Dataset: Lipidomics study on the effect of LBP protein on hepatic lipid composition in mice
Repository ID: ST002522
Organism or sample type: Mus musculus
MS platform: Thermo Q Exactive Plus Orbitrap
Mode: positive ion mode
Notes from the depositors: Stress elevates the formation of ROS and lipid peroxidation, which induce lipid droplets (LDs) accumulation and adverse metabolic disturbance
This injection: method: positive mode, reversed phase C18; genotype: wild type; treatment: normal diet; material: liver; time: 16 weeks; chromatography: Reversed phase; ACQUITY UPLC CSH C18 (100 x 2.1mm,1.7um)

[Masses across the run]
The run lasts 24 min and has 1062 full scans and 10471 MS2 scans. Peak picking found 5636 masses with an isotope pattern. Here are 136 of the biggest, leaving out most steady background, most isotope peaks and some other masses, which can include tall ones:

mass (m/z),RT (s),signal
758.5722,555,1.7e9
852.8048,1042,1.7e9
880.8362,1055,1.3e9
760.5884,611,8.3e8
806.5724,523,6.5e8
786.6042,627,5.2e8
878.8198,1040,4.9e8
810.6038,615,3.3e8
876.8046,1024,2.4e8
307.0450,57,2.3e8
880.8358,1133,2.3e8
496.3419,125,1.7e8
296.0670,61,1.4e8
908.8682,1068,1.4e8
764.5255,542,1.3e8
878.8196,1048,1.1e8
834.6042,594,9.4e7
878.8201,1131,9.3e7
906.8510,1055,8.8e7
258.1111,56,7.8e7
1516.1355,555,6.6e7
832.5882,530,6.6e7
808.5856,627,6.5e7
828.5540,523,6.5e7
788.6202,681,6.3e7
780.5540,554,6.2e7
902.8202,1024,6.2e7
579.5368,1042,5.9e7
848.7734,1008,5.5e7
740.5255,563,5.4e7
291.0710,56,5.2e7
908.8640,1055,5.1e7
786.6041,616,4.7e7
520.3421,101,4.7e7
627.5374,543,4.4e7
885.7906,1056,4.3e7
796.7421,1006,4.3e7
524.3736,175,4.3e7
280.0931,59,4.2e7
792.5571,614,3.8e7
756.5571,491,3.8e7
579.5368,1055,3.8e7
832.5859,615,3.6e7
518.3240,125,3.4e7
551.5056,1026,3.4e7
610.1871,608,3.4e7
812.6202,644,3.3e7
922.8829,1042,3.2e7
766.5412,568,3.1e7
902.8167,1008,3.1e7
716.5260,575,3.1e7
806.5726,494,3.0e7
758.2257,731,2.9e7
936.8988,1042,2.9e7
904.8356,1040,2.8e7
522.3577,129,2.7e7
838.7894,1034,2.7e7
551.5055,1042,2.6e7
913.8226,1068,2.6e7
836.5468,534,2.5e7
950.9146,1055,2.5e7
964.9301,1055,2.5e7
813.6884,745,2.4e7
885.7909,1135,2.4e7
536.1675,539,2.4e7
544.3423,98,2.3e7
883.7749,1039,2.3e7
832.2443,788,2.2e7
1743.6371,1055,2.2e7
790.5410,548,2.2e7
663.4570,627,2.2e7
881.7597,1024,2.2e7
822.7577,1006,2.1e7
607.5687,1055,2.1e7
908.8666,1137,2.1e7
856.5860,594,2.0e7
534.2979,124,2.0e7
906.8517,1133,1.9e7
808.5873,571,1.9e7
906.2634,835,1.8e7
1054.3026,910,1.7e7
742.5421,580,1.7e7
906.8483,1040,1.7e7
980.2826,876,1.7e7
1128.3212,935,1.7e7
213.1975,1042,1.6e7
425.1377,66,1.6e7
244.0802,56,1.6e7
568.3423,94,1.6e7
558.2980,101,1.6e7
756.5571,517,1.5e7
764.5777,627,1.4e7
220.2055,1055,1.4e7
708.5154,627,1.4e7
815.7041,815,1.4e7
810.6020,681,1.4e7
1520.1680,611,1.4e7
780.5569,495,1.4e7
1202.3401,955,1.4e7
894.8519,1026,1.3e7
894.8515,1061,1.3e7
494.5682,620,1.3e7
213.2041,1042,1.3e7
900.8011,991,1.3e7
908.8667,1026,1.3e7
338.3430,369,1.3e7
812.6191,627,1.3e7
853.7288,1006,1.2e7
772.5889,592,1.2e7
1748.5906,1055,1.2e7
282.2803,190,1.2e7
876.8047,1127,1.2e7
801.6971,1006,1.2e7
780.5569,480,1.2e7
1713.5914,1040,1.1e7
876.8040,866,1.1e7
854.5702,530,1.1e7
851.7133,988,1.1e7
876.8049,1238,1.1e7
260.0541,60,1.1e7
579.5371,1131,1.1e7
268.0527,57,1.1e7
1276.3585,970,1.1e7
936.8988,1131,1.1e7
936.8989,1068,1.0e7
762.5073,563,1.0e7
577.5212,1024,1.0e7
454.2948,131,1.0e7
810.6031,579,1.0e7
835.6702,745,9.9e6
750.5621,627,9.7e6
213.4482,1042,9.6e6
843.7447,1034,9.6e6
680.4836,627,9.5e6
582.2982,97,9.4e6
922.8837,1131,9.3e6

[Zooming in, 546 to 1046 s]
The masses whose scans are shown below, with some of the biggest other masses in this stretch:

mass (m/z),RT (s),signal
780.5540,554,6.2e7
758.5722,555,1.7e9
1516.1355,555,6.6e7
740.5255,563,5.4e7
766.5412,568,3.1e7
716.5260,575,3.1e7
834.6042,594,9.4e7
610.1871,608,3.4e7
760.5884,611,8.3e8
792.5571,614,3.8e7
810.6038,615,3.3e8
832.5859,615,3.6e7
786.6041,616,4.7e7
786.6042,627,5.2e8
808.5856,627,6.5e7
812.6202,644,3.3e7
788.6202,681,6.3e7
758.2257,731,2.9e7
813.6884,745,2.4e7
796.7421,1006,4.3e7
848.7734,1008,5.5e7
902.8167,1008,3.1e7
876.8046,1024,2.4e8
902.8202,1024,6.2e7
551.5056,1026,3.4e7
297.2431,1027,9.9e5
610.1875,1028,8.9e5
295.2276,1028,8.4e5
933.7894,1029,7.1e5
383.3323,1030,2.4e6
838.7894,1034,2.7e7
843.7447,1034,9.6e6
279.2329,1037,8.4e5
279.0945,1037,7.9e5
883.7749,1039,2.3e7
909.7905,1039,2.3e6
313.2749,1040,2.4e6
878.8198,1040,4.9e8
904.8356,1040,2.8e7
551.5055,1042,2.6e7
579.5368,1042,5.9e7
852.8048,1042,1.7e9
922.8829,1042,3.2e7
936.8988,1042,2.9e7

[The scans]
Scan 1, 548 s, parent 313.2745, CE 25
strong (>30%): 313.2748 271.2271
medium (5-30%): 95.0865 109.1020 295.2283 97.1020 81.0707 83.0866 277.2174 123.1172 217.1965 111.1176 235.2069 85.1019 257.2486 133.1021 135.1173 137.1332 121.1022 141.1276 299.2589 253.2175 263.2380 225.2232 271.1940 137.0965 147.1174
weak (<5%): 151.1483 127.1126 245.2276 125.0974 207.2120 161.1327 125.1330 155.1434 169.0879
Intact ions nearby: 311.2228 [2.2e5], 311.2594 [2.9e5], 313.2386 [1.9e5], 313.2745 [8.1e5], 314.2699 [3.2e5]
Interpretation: The ion is C19H37O3+.
Peaks:
313.2748: precursor
253.2175: C16H29O2+ (C3H8O lost)
245.2276: C18H29+
235.2069: C16H27O+
225.2232: C15H29O+ (C4H8O2 lost)
217.1965: C16H25+
207.2120: C15H27+ (C4H10O3 lost)
155.1434: C10H19O+ (C9H18O2 lost)
147.1174: C11H15+
141.1276: C9H17O+ (C10H20O2 lost)
137.1332: C10H17+ (C9H20O3 lost)
137.0965: C9H13O+
135.1173: C10H15+
133.1021: C10H13+
127.1126: C8H15O+ (C11H22O2 lost)
125.1330: C9H17+ (C10H20O3 lost)
125.0974: C8H13O+ (C11H24O2 lost)
123.1172: C9H15+ (C10H22O3 lost)
121.1022: C9H13+
111.1176: C8H15+
109.1020: C8H13+
97.1020: C7H13+
95.0865: C7H11+
85.1019: C6H13+
83.0866: C6H11+
81.0707: C6H9+

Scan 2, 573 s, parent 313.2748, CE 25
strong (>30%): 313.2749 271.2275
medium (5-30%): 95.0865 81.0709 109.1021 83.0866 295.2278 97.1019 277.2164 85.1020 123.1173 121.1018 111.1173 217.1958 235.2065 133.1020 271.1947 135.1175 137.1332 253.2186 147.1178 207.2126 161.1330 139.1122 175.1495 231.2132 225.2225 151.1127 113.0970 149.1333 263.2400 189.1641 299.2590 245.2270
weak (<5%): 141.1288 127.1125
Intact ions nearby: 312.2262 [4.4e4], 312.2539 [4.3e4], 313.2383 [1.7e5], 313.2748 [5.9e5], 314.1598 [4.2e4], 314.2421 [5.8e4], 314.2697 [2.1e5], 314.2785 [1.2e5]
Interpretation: The ion is C19H37O3+.
Peaks:
313.2749: precursor
263.2400: C18H31O+
253.2186: C16H29O2+ (C3H8O lost)
231.2132: C17H27+
225.2225: C15H29O+ (C4H8O2 lost)
207.2126: C15H27+ (C4H10O3 lost)
161.1330: C12H17+
151.1127: C10H15O+
149.1333: C11H17+
147.1178: C11H15+
141.1288: C9H17O+ (C10H20O2 lost)
139.1122: C9H15O+ (C10H22O2 lost)
137.1332: C10H17+ (C9H20O3 lost)
135.1175: C10H15+
133.1020: C10H13+
127.1125: C8H15O+ (C11H22O2 lost)
123.1173: C9H15+ (C10H22O3 lost)
121.1018: C9H13+
113.0970: C7H13O+
111.1173: C8H15+
109.1021: C8H13+
97.1019: C7H13+
95.0865: C7H11+
85.1020: C6H13+
83.0866: C6H11+
81.0709: C6H9+

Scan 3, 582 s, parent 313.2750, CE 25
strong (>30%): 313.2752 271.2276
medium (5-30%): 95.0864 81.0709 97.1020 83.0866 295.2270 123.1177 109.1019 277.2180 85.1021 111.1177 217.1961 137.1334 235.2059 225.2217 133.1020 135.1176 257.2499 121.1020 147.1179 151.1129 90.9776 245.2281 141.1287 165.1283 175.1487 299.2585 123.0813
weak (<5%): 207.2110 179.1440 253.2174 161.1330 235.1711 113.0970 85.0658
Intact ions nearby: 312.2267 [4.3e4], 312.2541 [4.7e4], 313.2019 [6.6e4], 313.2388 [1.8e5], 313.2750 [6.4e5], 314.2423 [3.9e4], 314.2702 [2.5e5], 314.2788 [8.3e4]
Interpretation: The ion is C19H37O3+. May be an in-source fragment.
Peaks:
313.2752: precursor
257.2499: C16H33O2+ (C3H4O lost)
253.2174: C16H29O2+ (C3H8O lost)
245.2281: C18H29+
217.1961: C16H25+
165.1283: C11H17O+
161.1330: C12H17+
151.1129: C10H15O+
147.1179: C11H15+
141.1287: C9H17O+ (C10H20O2 lost)
137.1334: C10H17+ (C9H20O3 lost)
135.1176: C10H15+
133.1020: C10H13+
123.1177: C9H15+ (C10H22O3 lost)
123.0813: C8H11O+
121.1020: C9H13+
113.0970: C7H13O+
111.1177: C8H15+
109.1019: C8H13+
97.1020: C7H13+
95.0864: C7H11+
85.1021: C6H13+
85.0658: C5H9O+
83.0866: C6H11+
81.0709: C6H9+

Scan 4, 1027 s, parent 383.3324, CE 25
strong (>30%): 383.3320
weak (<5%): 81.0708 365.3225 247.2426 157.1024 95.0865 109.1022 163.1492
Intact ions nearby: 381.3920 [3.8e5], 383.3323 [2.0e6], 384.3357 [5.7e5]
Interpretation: [M+H]+ of C27H42O; best candidate, uncertain: 3,5-cholestadien-7-one, CC(C)CCCC(C)C1CCC2C3C(=O)C=C4C=CCCC4(C)C3CCC12C. Class: Steroids and steroid derivatives.
Possible structures (probability):
3,5-cholestadien-7-one, CC(C)CCCC(C)C1CCC2C3C(=O)C=C4C=CCCC4(C)C3CCC12C as [M+H]+: 0.51
CC(C)CCCC(C)C1CCC2C3=CC=C4CC(=O)CCC4(C)C3CCC21C as [M+H]+: 0.13
7-Oxocholesterol, CC(C)CCCC(C)C1CCC2C3C(=O)C=C4CC(O)CCC4(C)C3CCC12C as [M+H-H2O]+: 0.04
CC(C)CCCC(C)C1CCC2C3C(C=O)=C4C=CCCC4(C)C3CCC12C as [M+H]+: 0.04
other: 0.28
Peaks:
383.3320: precursor
365.3225: C27H41+ (H2O lost)
163.1492: C12H19+
157.1024: C12H13+
109.1022: C8H13+
95.0865: C7H11+
81.0708: C6H9+

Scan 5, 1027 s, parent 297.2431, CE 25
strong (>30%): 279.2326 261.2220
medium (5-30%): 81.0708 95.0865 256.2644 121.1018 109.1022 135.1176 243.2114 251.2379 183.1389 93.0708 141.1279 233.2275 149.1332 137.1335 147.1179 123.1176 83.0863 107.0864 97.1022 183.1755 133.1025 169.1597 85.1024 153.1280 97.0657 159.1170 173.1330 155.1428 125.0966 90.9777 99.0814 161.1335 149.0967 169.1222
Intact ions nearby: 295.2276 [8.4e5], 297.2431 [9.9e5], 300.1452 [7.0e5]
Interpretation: The ion is C18H33O3+.

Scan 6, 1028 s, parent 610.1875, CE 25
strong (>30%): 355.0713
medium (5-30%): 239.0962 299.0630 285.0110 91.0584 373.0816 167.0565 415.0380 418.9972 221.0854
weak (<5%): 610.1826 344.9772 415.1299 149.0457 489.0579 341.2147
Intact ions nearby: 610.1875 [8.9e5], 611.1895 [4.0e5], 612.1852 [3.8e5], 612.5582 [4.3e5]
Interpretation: Likely siloxane background ion.

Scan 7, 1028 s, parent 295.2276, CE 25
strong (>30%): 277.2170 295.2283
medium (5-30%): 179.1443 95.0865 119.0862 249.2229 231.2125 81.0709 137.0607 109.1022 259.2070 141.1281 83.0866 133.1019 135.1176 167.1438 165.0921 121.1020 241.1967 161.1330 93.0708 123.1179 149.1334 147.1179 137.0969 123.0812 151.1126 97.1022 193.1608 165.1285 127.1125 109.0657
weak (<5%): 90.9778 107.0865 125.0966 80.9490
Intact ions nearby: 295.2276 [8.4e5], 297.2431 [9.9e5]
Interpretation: The ion is C18H31O3+.

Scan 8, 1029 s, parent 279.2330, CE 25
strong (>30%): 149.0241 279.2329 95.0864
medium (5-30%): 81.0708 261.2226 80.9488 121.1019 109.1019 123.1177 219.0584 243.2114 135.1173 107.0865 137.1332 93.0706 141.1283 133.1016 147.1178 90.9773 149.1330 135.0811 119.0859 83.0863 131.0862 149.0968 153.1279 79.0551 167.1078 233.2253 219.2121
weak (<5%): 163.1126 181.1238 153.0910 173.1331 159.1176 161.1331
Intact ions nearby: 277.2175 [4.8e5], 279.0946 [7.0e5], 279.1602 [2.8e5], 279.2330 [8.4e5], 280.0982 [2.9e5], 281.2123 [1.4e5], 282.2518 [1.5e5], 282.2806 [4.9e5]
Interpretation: The ion is C18H31O2+. The spectrum may be mixed.
Peaks:
279.2329: precursor
261.2226: C18H29O+ (H2O lost)
219.2121: C16H27+ (C2H4O2 lost)
181.1238: C11H17O2+ (C7H14 lost)
167.1078: C10H15O2+ (C8H16 lost)
163.1126: C11H15O+ (C7H16O lost)
161.1331: C12H17+ (C6H14O2 lost)
153.1279: C10H17O+ (C8H14O lost)
149.1330: C11H17+ (C7H14O2 lost)
149.0968: C10H13O+ (C8H18O lost)
147.1178: C11H15+ (C7H16O2 lost)
141.1283: C9H17O+ (C9H14O lost)
137.1332: C10H17+ (C8H14O2 lost)
135.1173: C10H15+ (C8H16O2 lost)
135.0811: C9H11O+ (C9H20O lost)
133.1016: C10H13+ (C8H18O2 lost)
131.0862: C10H11+
123.1177: C9H15+ (C9H16O2 lost)
121.1019: C9H13+ (C9H18O2 lost)
119.0859: C9H11+ (C9H20O2 lost)
109.1019: C8H13+ (C10H18O2 lost)
107.0865: C8H11+ (C10H20O2 lost)
95.0864: C7H11+ (C11H20O2 lost)
93.0706: C7H9+ (C11H22O2 lost)
83.0863: C6H11+ (C12H20O2 lost)
81.0708: C6H9+ (C12H22O2 lost)
79.0551: C6H7+

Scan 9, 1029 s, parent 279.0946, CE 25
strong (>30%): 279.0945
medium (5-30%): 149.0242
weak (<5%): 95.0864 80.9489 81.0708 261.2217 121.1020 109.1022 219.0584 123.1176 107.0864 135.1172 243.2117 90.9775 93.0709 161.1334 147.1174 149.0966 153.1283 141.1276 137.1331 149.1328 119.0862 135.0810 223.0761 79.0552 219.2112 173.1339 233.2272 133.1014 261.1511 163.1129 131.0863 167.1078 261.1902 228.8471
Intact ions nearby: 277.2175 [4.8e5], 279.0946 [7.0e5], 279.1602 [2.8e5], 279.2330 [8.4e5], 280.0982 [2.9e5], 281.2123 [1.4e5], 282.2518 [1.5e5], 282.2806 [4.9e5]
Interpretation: Best ion formula, uncertain: C18H16OP+. This scan alone may not settle the call. The spectrum may be mixed.

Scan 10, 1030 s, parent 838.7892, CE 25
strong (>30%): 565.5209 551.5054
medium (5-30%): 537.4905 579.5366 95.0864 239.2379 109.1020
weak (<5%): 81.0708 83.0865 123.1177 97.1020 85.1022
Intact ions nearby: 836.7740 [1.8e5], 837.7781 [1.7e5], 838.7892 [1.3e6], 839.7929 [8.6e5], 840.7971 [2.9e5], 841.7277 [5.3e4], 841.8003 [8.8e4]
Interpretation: triacylglycerol; TG 49:0; C52H100O6; [M+NH4]+. Only the total of carbons and double bonds is known.
Peaks:
537.4905: C34H65O4+
123.1177: C9H15+
109.1020: C8H13+
95.0864: C7H11+
83.0865: C6H11+
81.0708: C6H9+

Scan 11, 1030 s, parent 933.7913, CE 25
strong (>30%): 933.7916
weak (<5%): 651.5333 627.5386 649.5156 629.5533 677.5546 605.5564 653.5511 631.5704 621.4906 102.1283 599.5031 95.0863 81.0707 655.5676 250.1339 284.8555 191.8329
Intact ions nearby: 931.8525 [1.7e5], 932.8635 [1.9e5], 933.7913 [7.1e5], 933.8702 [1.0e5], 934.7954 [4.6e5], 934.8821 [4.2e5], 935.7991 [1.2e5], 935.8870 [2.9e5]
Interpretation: Best ion formula, uncertain: C59H106NaO6+.
Peaks:
933.7916: precursor
677.5546: C43H74NaO4+
655.5676: C41H76NaO4+
653.5511: C41H74NaO4+
629.5533: C39H74NaO4+
621.4906: C39H66NaO4+
605.5564: C39H73O4+
95.0863: C7H11+
81.0707: C6H9+

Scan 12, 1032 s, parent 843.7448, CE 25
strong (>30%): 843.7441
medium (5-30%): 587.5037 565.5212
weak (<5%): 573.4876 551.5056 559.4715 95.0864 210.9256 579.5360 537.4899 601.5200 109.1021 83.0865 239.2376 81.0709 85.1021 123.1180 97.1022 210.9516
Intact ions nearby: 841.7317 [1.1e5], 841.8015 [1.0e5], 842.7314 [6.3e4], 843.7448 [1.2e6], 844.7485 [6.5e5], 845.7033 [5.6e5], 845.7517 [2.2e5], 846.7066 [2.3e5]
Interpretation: Elutes with scan 10, and the two masses fit one molecule, C52H100O6, as [M+NH4]+ there and [M+Na]+ here. So this ion is probably C52H100NaO6+.
Peaks:
843.7441: precursor
601.5200: C37H70NaO4+
579.5360: C35H72NaO4+
565.5212: C34H70NaO4+
551.5056: C33H68NaO4+
537.4899: C32H66NaO4+
123.1180: C9H15+
109.1021: C8H13+
97.1022: C7H13+
95.0864: C7H11+
85.1021: C6H13+
83.0865: C6H11+
81.0709: C6H9+

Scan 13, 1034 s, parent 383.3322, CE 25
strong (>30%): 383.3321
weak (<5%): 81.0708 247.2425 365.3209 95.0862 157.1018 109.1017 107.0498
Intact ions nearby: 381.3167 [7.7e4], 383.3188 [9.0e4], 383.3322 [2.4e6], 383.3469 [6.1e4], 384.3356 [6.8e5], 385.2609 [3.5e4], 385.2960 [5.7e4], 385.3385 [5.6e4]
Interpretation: [M+H]+ of C27H42O; best candidate, uncertain: 3,5-cholestadien-7-one, CC(C)CCCC(C)C1CCC2C3C(=O)C=C4C=CCCC4(C)C3CCC12C.
Possible structures (probability):
3,5-cholestadien-7-one, CC(C)CCCC(C)C1CCC2C3C(=O)C=C4C=CCCC4(C)C3CCC12C as [M+H]+: 0.51
CC(C)CCCC(C)C1CCC2C3=CC=C4CC(=O)CCC4(C)C3CCC21C as [M+H]+: 0.13
7-Oxocholesterol, CC(C)CCCC(C)C1CCC2C3C(=O)C=C4CC(O)CCC4(C)C3CCC12C as [M+H-H2O]+: 0.04
CC(C)CCCC(C)C1CCC2C3C(C=O)=C4C=CCCC4(C)C3CCC12C as [M+H]+: 0.04
other: 0.28
Peaks:
383.3321: precursor
157.1018: C12H13+
109.1017: C8H13+
107.0498: C7H7O+
95.0862: C7H11+
81.0708: C6H9+

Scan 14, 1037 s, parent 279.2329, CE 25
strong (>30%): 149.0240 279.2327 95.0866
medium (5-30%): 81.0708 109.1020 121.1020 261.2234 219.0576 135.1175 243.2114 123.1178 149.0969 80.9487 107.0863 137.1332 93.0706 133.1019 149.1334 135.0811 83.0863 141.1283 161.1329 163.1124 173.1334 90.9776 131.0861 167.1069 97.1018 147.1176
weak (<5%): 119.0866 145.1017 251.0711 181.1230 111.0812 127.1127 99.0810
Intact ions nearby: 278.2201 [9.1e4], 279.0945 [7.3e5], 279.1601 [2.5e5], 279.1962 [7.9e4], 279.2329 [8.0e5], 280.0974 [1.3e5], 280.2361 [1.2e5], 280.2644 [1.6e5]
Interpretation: The ion is C18H31O2+. The spectrum may be mixed.
Peaks:
279.2327: precursor
261.2234: C18H29O+ (H2O lost)
181.1230: C11H17O2+ (C7H14 lost)
163.1124: C11H15O+ (C7H16O lost)
161.1329: C12H17+ (C6H14O2 lost)
149.1334: C11H17+ (C7H14O2 lost)
149.0969: C10H13O+ (C8H18O lost)
147.1176: C11H15+ (C7H16O2 lost)
145.1017: C11H13+
141.1283: C9H17O+ (C9H14O lost)
137.1332: C10H17+ (C8H14O2 lost)
135.1175: C10H15+ (C8H16O2 lost)
135.0811: C9H11O+ (C9H20O lost)
133.1019: C10H13+ (C8H18O2 lost)
131.0861: C10H11+
127.1127: C8H15O+ (C10H16O lost)
123.1178: C9H15+ (C9H16O2 lost)
121.1020: C9H13+ (C9H18O2 lost)
119.0866: C9H11+ (C9H20O2 lost)
111.0812: C7H11O+ (C11H20O lost)
109.1020: C8H13+ (C10H18O2 lost)
107.0863: C8H11+ (C10H20O2 lost)
99.0810: C6H11O+ (C12H20O lost)
97.1018: C7H13+ (C11H18O2 lost)
95.0866: C7H11+ (C11H20O2 lost)
93.0706: C7H9+ (C11H22O2 lost)
83.0863: C6H11+ (C12H20O2 lost)
81.0708: C6H9+ (C12H22O2 lost)

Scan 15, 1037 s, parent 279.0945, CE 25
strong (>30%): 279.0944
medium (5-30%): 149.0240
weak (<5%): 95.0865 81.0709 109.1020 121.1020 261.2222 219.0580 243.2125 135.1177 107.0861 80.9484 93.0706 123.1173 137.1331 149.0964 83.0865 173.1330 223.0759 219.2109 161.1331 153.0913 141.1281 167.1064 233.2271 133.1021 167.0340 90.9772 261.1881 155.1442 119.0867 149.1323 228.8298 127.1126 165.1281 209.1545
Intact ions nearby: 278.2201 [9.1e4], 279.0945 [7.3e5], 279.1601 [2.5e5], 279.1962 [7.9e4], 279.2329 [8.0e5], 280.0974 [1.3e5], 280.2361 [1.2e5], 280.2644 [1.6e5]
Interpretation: Best ion formula, uncertain: C18H16OP+. The spectrum may be mixed.

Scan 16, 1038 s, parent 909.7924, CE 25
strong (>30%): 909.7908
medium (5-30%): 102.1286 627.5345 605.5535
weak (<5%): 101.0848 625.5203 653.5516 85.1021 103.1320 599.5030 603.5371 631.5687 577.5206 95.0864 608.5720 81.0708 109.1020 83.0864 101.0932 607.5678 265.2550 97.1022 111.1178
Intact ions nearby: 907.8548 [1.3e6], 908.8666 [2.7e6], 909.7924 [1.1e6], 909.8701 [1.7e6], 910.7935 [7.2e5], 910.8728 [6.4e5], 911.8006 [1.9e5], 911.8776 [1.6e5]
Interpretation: The ion is C57H106NaO6+. This ion alone may not settle the call. The spectrum may be mixed.

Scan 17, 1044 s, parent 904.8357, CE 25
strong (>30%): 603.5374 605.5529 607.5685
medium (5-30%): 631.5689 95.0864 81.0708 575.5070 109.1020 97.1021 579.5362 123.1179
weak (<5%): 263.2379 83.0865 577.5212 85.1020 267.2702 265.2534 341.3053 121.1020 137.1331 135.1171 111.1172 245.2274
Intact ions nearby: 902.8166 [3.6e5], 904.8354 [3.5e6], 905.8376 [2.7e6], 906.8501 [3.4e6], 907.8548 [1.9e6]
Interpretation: [M+NH4]+ of TG 54:2, C57H106O6 (rule-based lipid annotation). Only the total of carbons and double bonds is known.
Peaks:
575.5070: C37H67O4+
267.2702: C18H35O+
123.1179: C9H15+
109.1020: C8H13+
97.1021: C7H13+
95.0864: C7H11+
85.1020: C6H13+
83.0865: C6H11+
81.0708: C6H9+

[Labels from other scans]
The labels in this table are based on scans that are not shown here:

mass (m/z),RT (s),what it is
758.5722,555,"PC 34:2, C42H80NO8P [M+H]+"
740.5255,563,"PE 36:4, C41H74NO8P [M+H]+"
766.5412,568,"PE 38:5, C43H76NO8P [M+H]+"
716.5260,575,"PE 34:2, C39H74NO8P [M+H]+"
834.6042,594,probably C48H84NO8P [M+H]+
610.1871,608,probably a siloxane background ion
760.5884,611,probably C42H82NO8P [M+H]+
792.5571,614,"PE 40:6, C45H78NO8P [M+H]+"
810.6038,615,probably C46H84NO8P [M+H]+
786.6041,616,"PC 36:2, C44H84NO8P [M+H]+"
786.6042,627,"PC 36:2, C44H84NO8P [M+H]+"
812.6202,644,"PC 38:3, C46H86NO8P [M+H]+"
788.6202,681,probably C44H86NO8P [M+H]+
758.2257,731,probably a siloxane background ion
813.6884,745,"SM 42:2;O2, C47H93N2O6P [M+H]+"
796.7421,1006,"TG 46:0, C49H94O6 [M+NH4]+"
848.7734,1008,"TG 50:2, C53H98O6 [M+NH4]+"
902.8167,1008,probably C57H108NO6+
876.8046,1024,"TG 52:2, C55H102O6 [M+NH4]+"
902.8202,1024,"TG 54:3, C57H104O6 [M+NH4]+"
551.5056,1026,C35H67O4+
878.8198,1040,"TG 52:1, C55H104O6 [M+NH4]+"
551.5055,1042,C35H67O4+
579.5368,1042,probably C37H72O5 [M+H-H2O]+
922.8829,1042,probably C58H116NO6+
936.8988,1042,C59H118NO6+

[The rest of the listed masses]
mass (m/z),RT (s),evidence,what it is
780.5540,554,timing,probably [M+Na]+ of the molecule that gives 758.5722 (PC 34:2)
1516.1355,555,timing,probably [2M+H]+ of the molecule that gives 758.5722 (PC 34:2)
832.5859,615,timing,probably [M+Na]+ of the molecule that gives 810.6038 (C46H84NO8P)
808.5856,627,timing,probably [M+Na]+ of the molecule that gives 786.6042 (PC 36:2)
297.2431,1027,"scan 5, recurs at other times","probably C18H33O3+ (perhaps background, or a peak's tail)"
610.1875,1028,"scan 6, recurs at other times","probably a siloxane background ion (perhaps background, or a peak's tail)"
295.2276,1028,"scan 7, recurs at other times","probably C18H31O3+ (perhaps background, or a peak's tail)"
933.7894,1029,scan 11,tentatively C59H106NaO6+
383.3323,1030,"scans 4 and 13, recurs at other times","tentatively 3,5-cholestadien-7-one, C27H42O [M+H]+ (perhaps background, or a peak's tail)"
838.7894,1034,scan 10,"TG 49:0, C52H100O6 [M+NH4]+"
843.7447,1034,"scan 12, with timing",probably [M+Na]+ of the molecule that gives 838.7894 (TG 49:0)
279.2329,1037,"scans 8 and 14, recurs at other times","C18H31O2+ (the spectrum may be mixed) (perhaps background, or a peak's tail)"
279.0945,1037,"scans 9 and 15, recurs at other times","tentatively C18H16OP+ (the spectrum may be mixed) (perhaps background, or a peak's tail)"
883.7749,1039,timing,probably [M+Na]+ of the molecule that gives 878.8198 (TG 52:1)
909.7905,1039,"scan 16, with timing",probably [M+Na]+ of the molecule that gives 904.8356 (TG 54:2)
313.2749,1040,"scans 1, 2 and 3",C19H37O3+
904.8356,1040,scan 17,"TG 54:2, C57H106O6 [M+NH4]+"
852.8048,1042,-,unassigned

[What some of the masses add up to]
- At 555 s, 3 masses probably come from one molecule, PC 34:2 (C42H80NO8P): 758.5722 [M+H]+, 780.5540 [M+Na]+ and 1516.1355 [2M+H]+.
- At 615 s, 2 masses probably come from one molecule, C46H84NO8P: 810.6038 [M+H]+ and 832.5859 [M+Na]+.
- At 627 s, 2 masses probably come from one molecule, PC 36:2 (C44H84NO8P): 786.6042 [M+H]+ and 808.5856 [M+Na]+.
- At 1034 s, 2 masses probably come from one molecule, TG 49:0 (C52H100O6): 838.7894 [M+NH4]+ and 843.7447 [M+Na]+.
- At 1040 s, 2 masses probably come from one molecule, TG 54:2 (C57H106O6): 904.8356 [M+NH4]+ and 909.7905 [M+Na]+.
- At 1040 s, 2 masses probably come from one molecule, TG 52:1 (C55H104O6): 878.8198 [M+NH4]+ and 883.7749 [M+Na]+.